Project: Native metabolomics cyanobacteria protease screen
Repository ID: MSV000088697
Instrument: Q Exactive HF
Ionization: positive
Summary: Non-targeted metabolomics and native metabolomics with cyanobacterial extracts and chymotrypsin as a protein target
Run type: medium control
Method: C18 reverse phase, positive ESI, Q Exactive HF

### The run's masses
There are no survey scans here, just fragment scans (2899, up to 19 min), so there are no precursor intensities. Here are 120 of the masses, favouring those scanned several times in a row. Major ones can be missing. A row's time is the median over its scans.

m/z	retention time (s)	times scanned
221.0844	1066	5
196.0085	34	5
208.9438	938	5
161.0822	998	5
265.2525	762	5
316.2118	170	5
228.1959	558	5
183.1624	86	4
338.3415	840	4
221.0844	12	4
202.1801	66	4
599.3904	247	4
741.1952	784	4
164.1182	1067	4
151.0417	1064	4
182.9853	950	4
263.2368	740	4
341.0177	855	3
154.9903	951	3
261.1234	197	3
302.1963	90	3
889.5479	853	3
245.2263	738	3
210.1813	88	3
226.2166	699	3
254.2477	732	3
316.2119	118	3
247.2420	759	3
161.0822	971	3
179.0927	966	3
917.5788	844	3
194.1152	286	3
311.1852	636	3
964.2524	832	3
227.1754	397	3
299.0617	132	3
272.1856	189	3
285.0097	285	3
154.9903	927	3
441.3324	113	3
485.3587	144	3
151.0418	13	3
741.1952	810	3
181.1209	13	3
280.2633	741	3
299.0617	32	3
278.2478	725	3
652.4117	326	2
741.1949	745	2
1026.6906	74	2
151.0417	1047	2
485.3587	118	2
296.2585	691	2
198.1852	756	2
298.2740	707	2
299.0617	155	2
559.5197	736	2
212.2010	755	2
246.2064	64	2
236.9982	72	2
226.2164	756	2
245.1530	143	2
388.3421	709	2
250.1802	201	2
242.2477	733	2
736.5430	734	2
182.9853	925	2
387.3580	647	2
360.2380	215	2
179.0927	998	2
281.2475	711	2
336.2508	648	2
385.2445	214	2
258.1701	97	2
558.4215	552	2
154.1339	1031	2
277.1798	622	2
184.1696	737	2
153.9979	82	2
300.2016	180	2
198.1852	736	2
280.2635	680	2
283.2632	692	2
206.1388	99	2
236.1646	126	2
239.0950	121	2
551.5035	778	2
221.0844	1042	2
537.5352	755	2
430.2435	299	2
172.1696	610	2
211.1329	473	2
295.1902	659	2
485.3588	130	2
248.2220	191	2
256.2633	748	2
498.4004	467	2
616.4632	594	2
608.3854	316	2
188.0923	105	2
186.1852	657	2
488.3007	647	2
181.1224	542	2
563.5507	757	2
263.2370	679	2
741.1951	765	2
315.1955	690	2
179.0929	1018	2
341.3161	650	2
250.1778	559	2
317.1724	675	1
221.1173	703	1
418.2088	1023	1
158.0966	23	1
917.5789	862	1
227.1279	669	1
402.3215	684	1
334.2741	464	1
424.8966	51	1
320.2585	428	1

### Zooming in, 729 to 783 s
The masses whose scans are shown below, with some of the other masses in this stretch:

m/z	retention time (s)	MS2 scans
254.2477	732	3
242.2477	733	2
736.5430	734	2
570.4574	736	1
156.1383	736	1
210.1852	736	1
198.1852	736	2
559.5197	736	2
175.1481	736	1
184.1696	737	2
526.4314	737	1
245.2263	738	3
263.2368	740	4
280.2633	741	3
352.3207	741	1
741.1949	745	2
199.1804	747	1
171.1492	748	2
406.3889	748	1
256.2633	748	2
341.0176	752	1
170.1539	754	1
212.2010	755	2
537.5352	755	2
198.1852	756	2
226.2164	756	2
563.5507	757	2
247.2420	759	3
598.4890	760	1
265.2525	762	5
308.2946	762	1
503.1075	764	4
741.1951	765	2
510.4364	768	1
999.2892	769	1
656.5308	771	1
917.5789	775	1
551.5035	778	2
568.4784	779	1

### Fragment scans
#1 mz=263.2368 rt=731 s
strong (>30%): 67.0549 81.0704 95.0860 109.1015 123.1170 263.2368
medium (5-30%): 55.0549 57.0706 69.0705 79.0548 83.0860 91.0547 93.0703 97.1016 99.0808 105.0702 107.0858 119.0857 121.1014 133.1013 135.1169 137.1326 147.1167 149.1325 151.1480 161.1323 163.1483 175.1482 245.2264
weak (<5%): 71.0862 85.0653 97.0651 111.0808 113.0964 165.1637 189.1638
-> Ion formula C18H31O+; adduct and structure open. Confidence 1.00.
Peaks: 55.0549 = C4H7+; 57.0706 = C4H9+; 67.0549 = C5H7+; 69.0705 = C5H9+; 71.0862 = C5H11+; 79.0548 = C6H7+; 81.0704 = C6H9+; 83.0860 = C6H11+; 85.0653 = C5H9O+; 91.0547 = C7H7+; 93.0703 = C7H9+; 95.0860 = C7H11+; 97.0651 = C6H9O+; 97.1016 = C7H13+; 99.0808 = C6H11O+; 105.0702 = C8H9+; 107.0858 = C8H11+; 109.1015 = C8H13+; 111.0808 = C7H11O+; 113.0964 = C7H13O+; 119.0857 = C9H11+; 121.1014 = C9H13+; 123.1170 = C9H15+; 133.1013 = C10H13+; 135.1169 = C10H15+; 137.1326 = C10H17+; 147.1167 = C11H15+; 149.1325 = C11H17+; 151.1480 = C11H19+; 161.1323 = C12H17+; 163.1483 = C12H19+; 165.1637 = C12H21+ (loss of C6H10O); 175.1482 = C13H19+ (loss of C5H12O); 245.2264 = C18H29+ (loss of H2O); 263.2368 = C18H31O+ (precursor)

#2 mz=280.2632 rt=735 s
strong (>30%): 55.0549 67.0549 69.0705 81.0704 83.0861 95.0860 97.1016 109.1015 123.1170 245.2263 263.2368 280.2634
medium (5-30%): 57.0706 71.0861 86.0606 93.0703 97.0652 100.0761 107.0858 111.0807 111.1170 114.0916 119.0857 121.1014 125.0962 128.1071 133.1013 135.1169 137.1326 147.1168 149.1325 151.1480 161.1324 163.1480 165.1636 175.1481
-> Tentatively the lipid FA 18:2 amide (C18H33NO, [M+H]+). Confidence 0.66.
Peaks: 55.0549 = C4H7+; 57.0706 = C4H9+; 67.0549 = C5H7+; 69.0705 = C5H9+; 71.0861 = C5H11+; 81.0704 = C6H9+; 83.0861 = C6H11+; 86.0606 = C4H8NO+; 93.0703 = C7H9+; 95.0860 = C7H11+; 97.0652 = C6H9O+; 97.1016 = C7H13+; 100.0761 = C5H10NO+; 107.0858 = C8H11+; 109.1015 = C8H13+; 111.0807 = C7H11O+; 111.1170 = C8H15+; 114.0916 = C6H12NO+; 119.0857 = C9H11+; 121.1014 = C9H13+; 123.1170 = C9H15+; 125.0962 = C8H13O+; 128.1071 = C7H14NO+; 133.1013 = C10H13+; 135.1169 = C10H15+; 137.1326 = C10H17+; 147.1168 = C11H15+; 149.1325 = C11H17+; 151.1480 = C11H19+; 163.1480 = C12H19+; 165.1636 = C12H21+; 245.2263 = C18H29+ (loss of H2O + NH3); 263.2368 = C18H31O+ (loss of NH3); 280.2634 = C18H34NO+ (precursor)

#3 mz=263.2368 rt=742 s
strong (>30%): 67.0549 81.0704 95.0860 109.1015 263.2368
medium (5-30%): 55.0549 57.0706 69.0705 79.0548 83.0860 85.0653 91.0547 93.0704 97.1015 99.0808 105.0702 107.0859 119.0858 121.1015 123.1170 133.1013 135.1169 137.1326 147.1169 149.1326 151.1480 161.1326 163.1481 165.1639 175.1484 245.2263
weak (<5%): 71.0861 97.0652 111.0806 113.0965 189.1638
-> Comes out with scan 2, and together they fit one molecule, C18H33NO, as [M+H]+ there and [M+H-NH3]+ here. That would make the ion C18H31O+.
Peaks: 55.0549 = C4H7+; 57.0706 = C4H9+; 67.0549 = C5H7+; 69.0705 = C5H9+; 71.0861 = C5H11+; 79.0548 = C6H7+; 81.0704 = C6H9+; 83.0860 = C6H11+; 85.0653 = C5H9O+; 91.0547 = C7H7+; 93.0704 = C7H9+; 95.0860 = C7H11+; 97.0652 = C6H9O+; 97.1015 = C7H13+; 99.0808 = C6H11O+; 105.0702 = C8H9+; 107.0859 = C8H11+; 109.1015 = C8H13+; 111.0806 = C7H11O+; 113.0965 = C7H13O+; 119.0858 = C9H11+; 121.1015 = C9H13+; 123.1170 = C9H15+; 133.1013 = C10H13+; 135.1169 = C10H15+; 137.1326 = C10H17+; 147.1169 = C11H15+; 149.1326 = C11H17+; 151.1480 = C11H19+; 161.1326 = C12H17+; 163.1481 = C12H19+; 165.1639 = C12H21+ (loss of C6H10O); 175.1484 = C13H19+ (loss of C5H12O); 189.1638 = C14H21+ (loss of C4H10O); 245.2263 = C18H29+ (loss of H2O); 263.2368 = C18H31O+ (precursor)

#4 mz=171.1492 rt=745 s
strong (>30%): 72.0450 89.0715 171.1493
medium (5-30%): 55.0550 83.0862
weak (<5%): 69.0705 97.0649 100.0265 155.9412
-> C9H19N2O+; most likely C9H18N2O as [M+H]+. No structure assigned. Confidence 0.90.
Peaks: 55.0550 = C4H7+; 72.0450 = C3H6NO+ (loss of C6H13N); 83.0862 = C6H11+ (loss of C3H8N2O); 89.0715 = C3H9N2O+ (loss of C6H10); 171.1493 = C9H19N2O+ (precursor)
Possible structures for C9H18N2O [M+H]+ (probability): 0.28 3-Cyclohexyl-1,1-dimethylurea, CN(C)C(=O)NC1CCCCC1; 0.72 none of these

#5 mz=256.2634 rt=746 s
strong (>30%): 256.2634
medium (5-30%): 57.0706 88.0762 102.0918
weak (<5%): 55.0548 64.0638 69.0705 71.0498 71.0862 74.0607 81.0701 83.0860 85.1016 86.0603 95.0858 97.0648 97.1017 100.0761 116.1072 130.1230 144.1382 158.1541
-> Palmitamide, C16H33NO, [M+H]+, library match (level 2). SMILES CCCCCCCCCCCCCCCC(N)=O Lipid shorthand: FA 16:0 amide. Chain, branch and double-bond positions are not determined.
Peaks: 55.0548 = C4H7+; 57.0706 = C4H9+; 69.0705 = C5H9+; 71.0498 = C4H7O+; 71.0862 = C5H11+; 74.0607 = C3H8NO+; 81.0701 = C6H9+; 83.0860 = C6H11+; 85.1016 = C6H13+; 86.0603 = C4H8NO+; 88.0762 = C4H10NO+; 95.0858 = C7H11+; 97.0648 = C6H9O+; 97.1017 = C7H13+; 100.0761 = C5H10NO+; 102.0918 = C5H12NO+; 116.1072 = C6H14NO+; 130.1230 = C7H16NO+; 256.2634 = C16H34NO+ (precursor)

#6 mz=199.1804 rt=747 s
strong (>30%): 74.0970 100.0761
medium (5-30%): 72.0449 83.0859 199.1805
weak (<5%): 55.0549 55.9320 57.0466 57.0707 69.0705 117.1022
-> C11H23N2O+; most likely C11H22N2O as [M+H]+. No structure assigned. Confidence 0.96. Class: Organic carbonic acids and derivatives.
Peaks: 72.0449 = C3H6NO+; 74.0970 = C4H12N+; 83.0859 = C6H11+; 100.0761 = C5H10NO+ (loss of C6H13N); 199.1805 = C11H23N2O+ (precursor)
Possible structures for C11H22N2O [M+H]+ (probability): 0.20 3-cyclohexyl-1,1-diethylurea, CCN(CC)C(=O)NC1CCCCC1; 0.80 none of these

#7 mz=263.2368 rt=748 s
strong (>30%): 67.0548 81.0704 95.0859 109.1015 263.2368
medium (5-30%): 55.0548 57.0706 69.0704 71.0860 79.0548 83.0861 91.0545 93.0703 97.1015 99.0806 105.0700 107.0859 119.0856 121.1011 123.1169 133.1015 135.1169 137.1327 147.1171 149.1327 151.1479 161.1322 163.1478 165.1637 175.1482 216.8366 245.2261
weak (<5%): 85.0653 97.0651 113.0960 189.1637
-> This mass peaks at the same time as that of scan 2, and the two masses fit one molecule, C18H33NO, as [M+H]+ there and [M+H-NH3]+ here. So this ion is probably C18H31O+.
Peaks: 55.0548 = C4H7+; 57.0706 = C4H9+; 67.0548 = C5H7+; 69.0704 = C5H9+; 71.0860 = C5H11+; 79.0548 = C6H7+; 81.0704 = C6H9+; 83.0861 = C6H11+; 85.0653 = C5H9O+; 91.0545 = C7H7+; 93.0703 = C7H9+; 95.0859 = C7H11+; 97.0651 = C6H9O+; 97.1015 = C7H13+; 99.0806 = C6H11O+; 105.0700 = C8H9+; 107.0859 = C8H11+; 109.1015 = C8H13+; 113.0960 = C7H13O+; 119.0856 = C9H11+; 121.1011 = C9H13+; 123.1169 = C9H15+; 133.1015 = C10H13+; 135.1169 = C10H15+; 137.1327 = C10H17+; 147.1171 = C11H15+; 149.1327 = C11H17+; 151.1479 = C11H19+; 161.1322 = C12H17+; 163.1478 = C12H19+; 165.1637 = C12H21+ (loss of C6H10O); 175.1482 = C13H19+ (loss of C5H12O); 189.1637 = C14H21+ (loss of C4H10O); 263.2368 = C18H31O+ (precursor)

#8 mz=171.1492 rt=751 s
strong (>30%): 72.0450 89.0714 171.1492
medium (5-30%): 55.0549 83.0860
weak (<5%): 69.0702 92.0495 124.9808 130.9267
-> C9H19N2O+; most likely C9H18N2O as [M+H]+. No structure assigned. Confidence 0.90.
Peaks: 55.0549 = C4H7+; 72.0450 = C3H6NO+ (loss of C6H13N); 83.0860 = C6H11+ (loss of C3H8N2O); 89.0714 = C3H9N2O+ (loss of C6H10); 171.1492 = C9H19N2O+ (precursor)
Possible structures for C9H18N2O [M+H]+ (probability): 0.28 3-Cyclohexyl-1,1-dimethylurea, CN(C)C(=O)NC1CCCCC1; 0.72 none of these

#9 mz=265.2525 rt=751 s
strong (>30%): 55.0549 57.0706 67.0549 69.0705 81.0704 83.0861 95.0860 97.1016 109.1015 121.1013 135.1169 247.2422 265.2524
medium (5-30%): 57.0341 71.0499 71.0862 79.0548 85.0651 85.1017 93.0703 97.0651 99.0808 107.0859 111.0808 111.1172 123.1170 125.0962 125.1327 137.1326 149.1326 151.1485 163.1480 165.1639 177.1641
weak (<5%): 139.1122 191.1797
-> Ion formula C18H33O+; adduct and structure open. Confidence 1.00.
Peaks: 55.0549 = C4H7+; 57.0341 = C3H5O+; 57.0706 = C4H9+; 67.0549 = C5H7+; 69.0705 = C5H9+; 71.0499 = C4H7O+; 71.0862 = C5H11+; 79.0548 = C6H7+; 81.0704 = C6H9+; 83.0861 = C6H11+; 85.0651 = C5H9O+; 85.1017 = C6H13+; 93.0703 = C7H9+; 95.0860 = C7H11+; 97.0651 = C6H9O+; 97.1016 = C7H13+; 99.0808 = C6H11O+; 107.0859 = C8H11+; 109.1015 = C8H13+; 111.0808 = C7H11O+; 111.1172 = C8H15+; 121.1013 = C9H13+; 123.1170 = C9H15+; 125.0962 = C8H13O+; 125.1327 = C9H17+; 135.1169 = C10H15+; 137.1326 = C10H17+; 139.1122 = C9H15O+; 149.1326 = C11H17+; 151.1485 = C11H19+; 163.1480 = C12H19+; 165.1639 = C12H21+; 177.1641 = C13H21+ (loss of C5H12O); 191.1797 = C14H23+ (loss of C4H10O); 247.2422 = C18H31+ (loss of H2O); 265.2524 = C18H33O+ (precursor)

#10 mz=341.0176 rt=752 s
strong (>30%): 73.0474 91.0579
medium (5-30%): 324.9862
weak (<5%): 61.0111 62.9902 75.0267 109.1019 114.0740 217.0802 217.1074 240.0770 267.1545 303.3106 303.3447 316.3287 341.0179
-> Likely metal adduct ion. Confidence 0.82.

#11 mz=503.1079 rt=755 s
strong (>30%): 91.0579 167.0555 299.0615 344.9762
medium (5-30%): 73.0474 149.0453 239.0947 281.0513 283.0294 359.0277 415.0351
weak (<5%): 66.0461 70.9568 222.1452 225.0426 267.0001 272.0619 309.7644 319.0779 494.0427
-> Likely siloxane background ion. Confidence 0.95.

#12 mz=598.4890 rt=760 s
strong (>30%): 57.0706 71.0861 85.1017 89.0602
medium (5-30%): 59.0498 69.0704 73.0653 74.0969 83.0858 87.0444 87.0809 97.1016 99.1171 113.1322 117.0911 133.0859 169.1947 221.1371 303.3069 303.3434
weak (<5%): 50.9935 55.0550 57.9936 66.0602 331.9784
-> [M+NH4]+ of C31H64O9; a weak lead is CCCCCCCCCCCCCCCOCCOCCOCCOCCOCCOCCOCCOCCO or something close to it. Confidence 0.61.
Peaks: 55.0550 = C4H7+; 57.0706 = C4H9+; 59.0498 = C3H7O+; 69.0704 = C5H9+; 71.0861 = C5H11+; 73.0653 = C4H9O+; 83.0858 = C6H11+; 85.1017 = C6H13+; 87.0444 = C4H7O2+; 87.0809 = C5H11O+; 97.1016 = C7H13+; 99.1171 = C7H15+; 113.1322 = C8H17+; 117.0911 = C6H13O2+; 169.1947 = C12H25+

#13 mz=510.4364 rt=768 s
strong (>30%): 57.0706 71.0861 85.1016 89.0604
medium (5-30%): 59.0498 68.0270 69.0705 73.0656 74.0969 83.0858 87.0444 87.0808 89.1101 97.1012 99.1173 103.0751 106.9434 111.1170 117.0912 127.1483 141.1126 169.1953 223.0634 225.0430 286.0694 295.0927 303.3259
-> [M+NH4]+ of C27H56O7; a weak lead is CCCCCCCCCCCCCCCOCCOCCOCCOCCOCCOCCO or something close to it. Confidence 0.52.
Peaks: 57.0706 = C4H9+; 59.0498 = C3H7O+; 69.0705 = C5H9+; 71.0861 = C5H11+; 73.0656 = C4H9O+; 83.0858 = C6H11+; 85.1016 = C6H13+; 87.0444 = C4H7O2+; 87.0808 = C5H11O+; 97.1012 = C7H13+; 99.1173 = C7H15+; 103.0751 = C5H11O2+; 111.1170 = C8H15+; 117.0912 = C6H13O2+; 127.1483 = C9H19+; 169.1953 = C12H25+
Possible structures for C27H56O7 [M+NH4]+ (probability): 0.36 CCCCCCCCCCCCCCCOCCOCCOCCOCCOCCOCCO; 0.05 CCCCCCCCCCCCOCCOCCOCCOCCOCCOCCOC(C)C; 0.59 none of these

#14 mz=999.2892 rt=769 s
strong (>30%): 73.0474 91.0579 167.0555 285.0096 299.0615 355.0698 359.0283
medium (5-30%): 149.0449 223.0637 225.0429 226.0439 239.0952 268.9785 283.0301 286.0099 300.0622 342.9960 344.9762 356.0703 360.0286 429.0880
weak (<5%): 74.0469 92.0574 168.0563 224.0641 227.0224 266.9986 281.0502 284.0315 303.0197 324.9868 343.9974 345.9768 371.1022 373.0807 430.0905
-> Likely siloxane background ion. This scan alone may not settle the call. Confidence 0.93.

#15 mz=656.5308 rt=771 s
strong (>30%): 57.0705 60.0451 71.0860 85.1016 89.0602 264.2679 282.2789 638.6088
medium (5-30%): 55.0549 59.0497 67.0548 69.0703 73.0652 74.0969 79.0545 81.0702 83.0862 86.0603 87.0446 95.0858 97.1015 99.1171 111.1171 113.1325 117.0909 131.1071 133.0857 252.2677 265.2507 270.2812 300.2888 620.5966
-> Best ion formula, uncertain: C34H74NO10+. Confidence 0.58.
Peaks: 55.0549 = C4H7+; 57.0705 = C4H9+; 59.0497 = C3H7O+; 67.0548 = C5H7+; 69.0703 = C5H9+; 71.0860 = C5H11+; 73.0652 = C4H9O+; 79.0545 = C6H7+; 81.0702 = C6H9+; 83.0862 = C6H11+; 85.1016 = C6H13+; 87.0446 = C4H7O2+; 95.0858 = C7H11+; 97.1015 = C7H13+; 99.1171 = C7H15+; 111.1171 = C8H15+; 113.1325 = C8H17+; 117.0909 = C6H13O2+; 131.1071 = C7H15O2+

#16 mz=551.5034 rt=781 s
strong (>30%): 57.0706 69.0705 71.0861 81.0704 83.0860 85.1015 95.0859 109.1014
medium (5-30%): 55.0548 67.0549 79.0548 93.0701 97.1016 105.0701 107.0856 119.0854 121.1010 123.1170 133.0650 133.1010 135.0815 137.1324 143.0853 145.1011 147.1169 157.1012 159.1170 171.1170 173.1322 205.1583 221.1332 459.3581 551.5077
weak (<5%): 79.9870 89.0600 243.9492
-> Best ion formula, uncertain: C35H67O4+.
Peaks: 55.0548 = C4H7+; 57.0706 = C4H9+; 67.0549 = C5H7+; 69.0705 = C5H9+; 71.0861 = C5H11+; 79.0548 = C6H7+; 81.0704 = C6H9+; 83.0860 = C6H11+; 85.1015 = C6H13+; 93.0701 = C7H9+; 95.0859 = C7H11+; 97.1016 = C7H13+; 105.0701 = C8H9+; 107.0856 = C8H11+; 109.1014 = C8H13+; 119.0854 = C9H11+; 121.1010 = C9H13+; 123.1170 = C9H15+; 133.0650 = C9H9O+; 133.1010 = C10H13+; 135.0815 = C9H11O+; 137.1324 = C10H17+; 143.0853 = C11H11+; 145.1011 = C11H13+; 147.1169 = C11H15+; 157.1012 = C12H13+; 159.1170 = C12H15+; 171.1170 = C13H15+; 173.1322 = C13H17+; 551.5077 = C35H67O4+ (precursor)

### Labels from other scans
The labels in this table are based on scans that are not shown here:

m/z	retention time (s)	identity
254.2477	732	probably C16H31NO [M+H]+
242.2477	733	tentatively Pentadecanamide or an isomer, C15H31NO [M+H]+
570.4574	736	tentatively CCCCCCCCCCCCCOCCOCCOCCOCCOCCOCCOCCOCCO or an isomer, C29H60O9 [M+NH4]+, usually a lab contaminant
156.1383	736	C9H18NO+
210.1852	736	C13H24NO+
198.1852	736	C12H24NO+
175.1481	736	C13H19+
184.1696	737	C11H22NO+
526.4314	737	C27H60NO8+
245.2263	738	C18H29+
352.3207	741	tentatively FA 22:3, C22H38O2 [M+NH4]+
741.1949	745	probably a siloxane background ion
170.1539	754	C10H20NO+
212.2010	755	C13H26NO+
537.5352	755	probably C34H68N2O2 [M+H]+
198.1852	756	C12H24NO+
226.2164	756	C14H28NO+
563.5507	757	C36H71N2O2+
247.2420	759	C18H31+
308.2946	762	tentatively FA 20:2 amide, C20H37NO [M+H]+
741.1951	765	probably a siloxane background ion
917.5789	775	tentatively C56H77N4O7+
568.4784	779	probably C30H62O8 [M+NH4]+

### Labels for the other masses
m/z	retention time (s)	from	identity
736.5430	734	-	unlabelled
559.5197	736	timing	probably [2M+H]+ of the molecule that gives 280.2633 (tentatively FA 18:2 amide)
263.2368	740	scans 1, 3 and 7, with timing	probably [M+H-NH3]+ of the molecule that gives 280.2633 (tentatively FA 18:2 amide)
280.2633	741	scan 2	tentatively FA 18:2 amide, C18H33NO [M+H]+
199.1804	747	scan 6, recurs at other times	probably C11H22N2O [M+H]+ (perhaps background, or a peak's tail)
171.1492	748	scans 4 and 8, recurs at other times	probably C9H18N2O [M+H]+ (perhaps background, or a peak's tail)
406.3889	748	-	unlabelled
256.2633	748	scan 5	putatively Palmitamide or an isomer, C16H33NO [M+H]+, usually a lab contaminant
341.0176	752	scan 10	probably a metal adduct ion
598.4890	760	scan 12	tentatively CCCCCCCCCCCCCCCOCCOCCOCCOCCOCCOCCOCCOCCO or an isomer, C31H64O9 [M+NH4]+, usually a lab contaminant
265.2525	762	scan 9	C18H33O+
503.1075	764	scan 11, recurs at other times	probably a siloxane background ion (perhaps background, or a peak's tail)
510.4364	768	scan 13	tentatively CCCCCCCCCCCCCCCOCCOCCOCCOCCOCCOCCO or an isomer, C27H56O7 [M+NH4]+, usually a lab contaminant
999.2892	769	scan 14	probably a siloxane background ion
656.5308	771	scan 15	tentatively C34H74NO10+
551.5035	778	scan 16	tentatively C35H67O4+

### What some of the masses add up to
- At 741 s, 3 masses probably come from one molecule, tentatively FA 18:2 amide (C18H33NO): 280.2633 [M+H]+, 559.5197 [2M+H]+ and 263.2368 [M+H-NH3]+.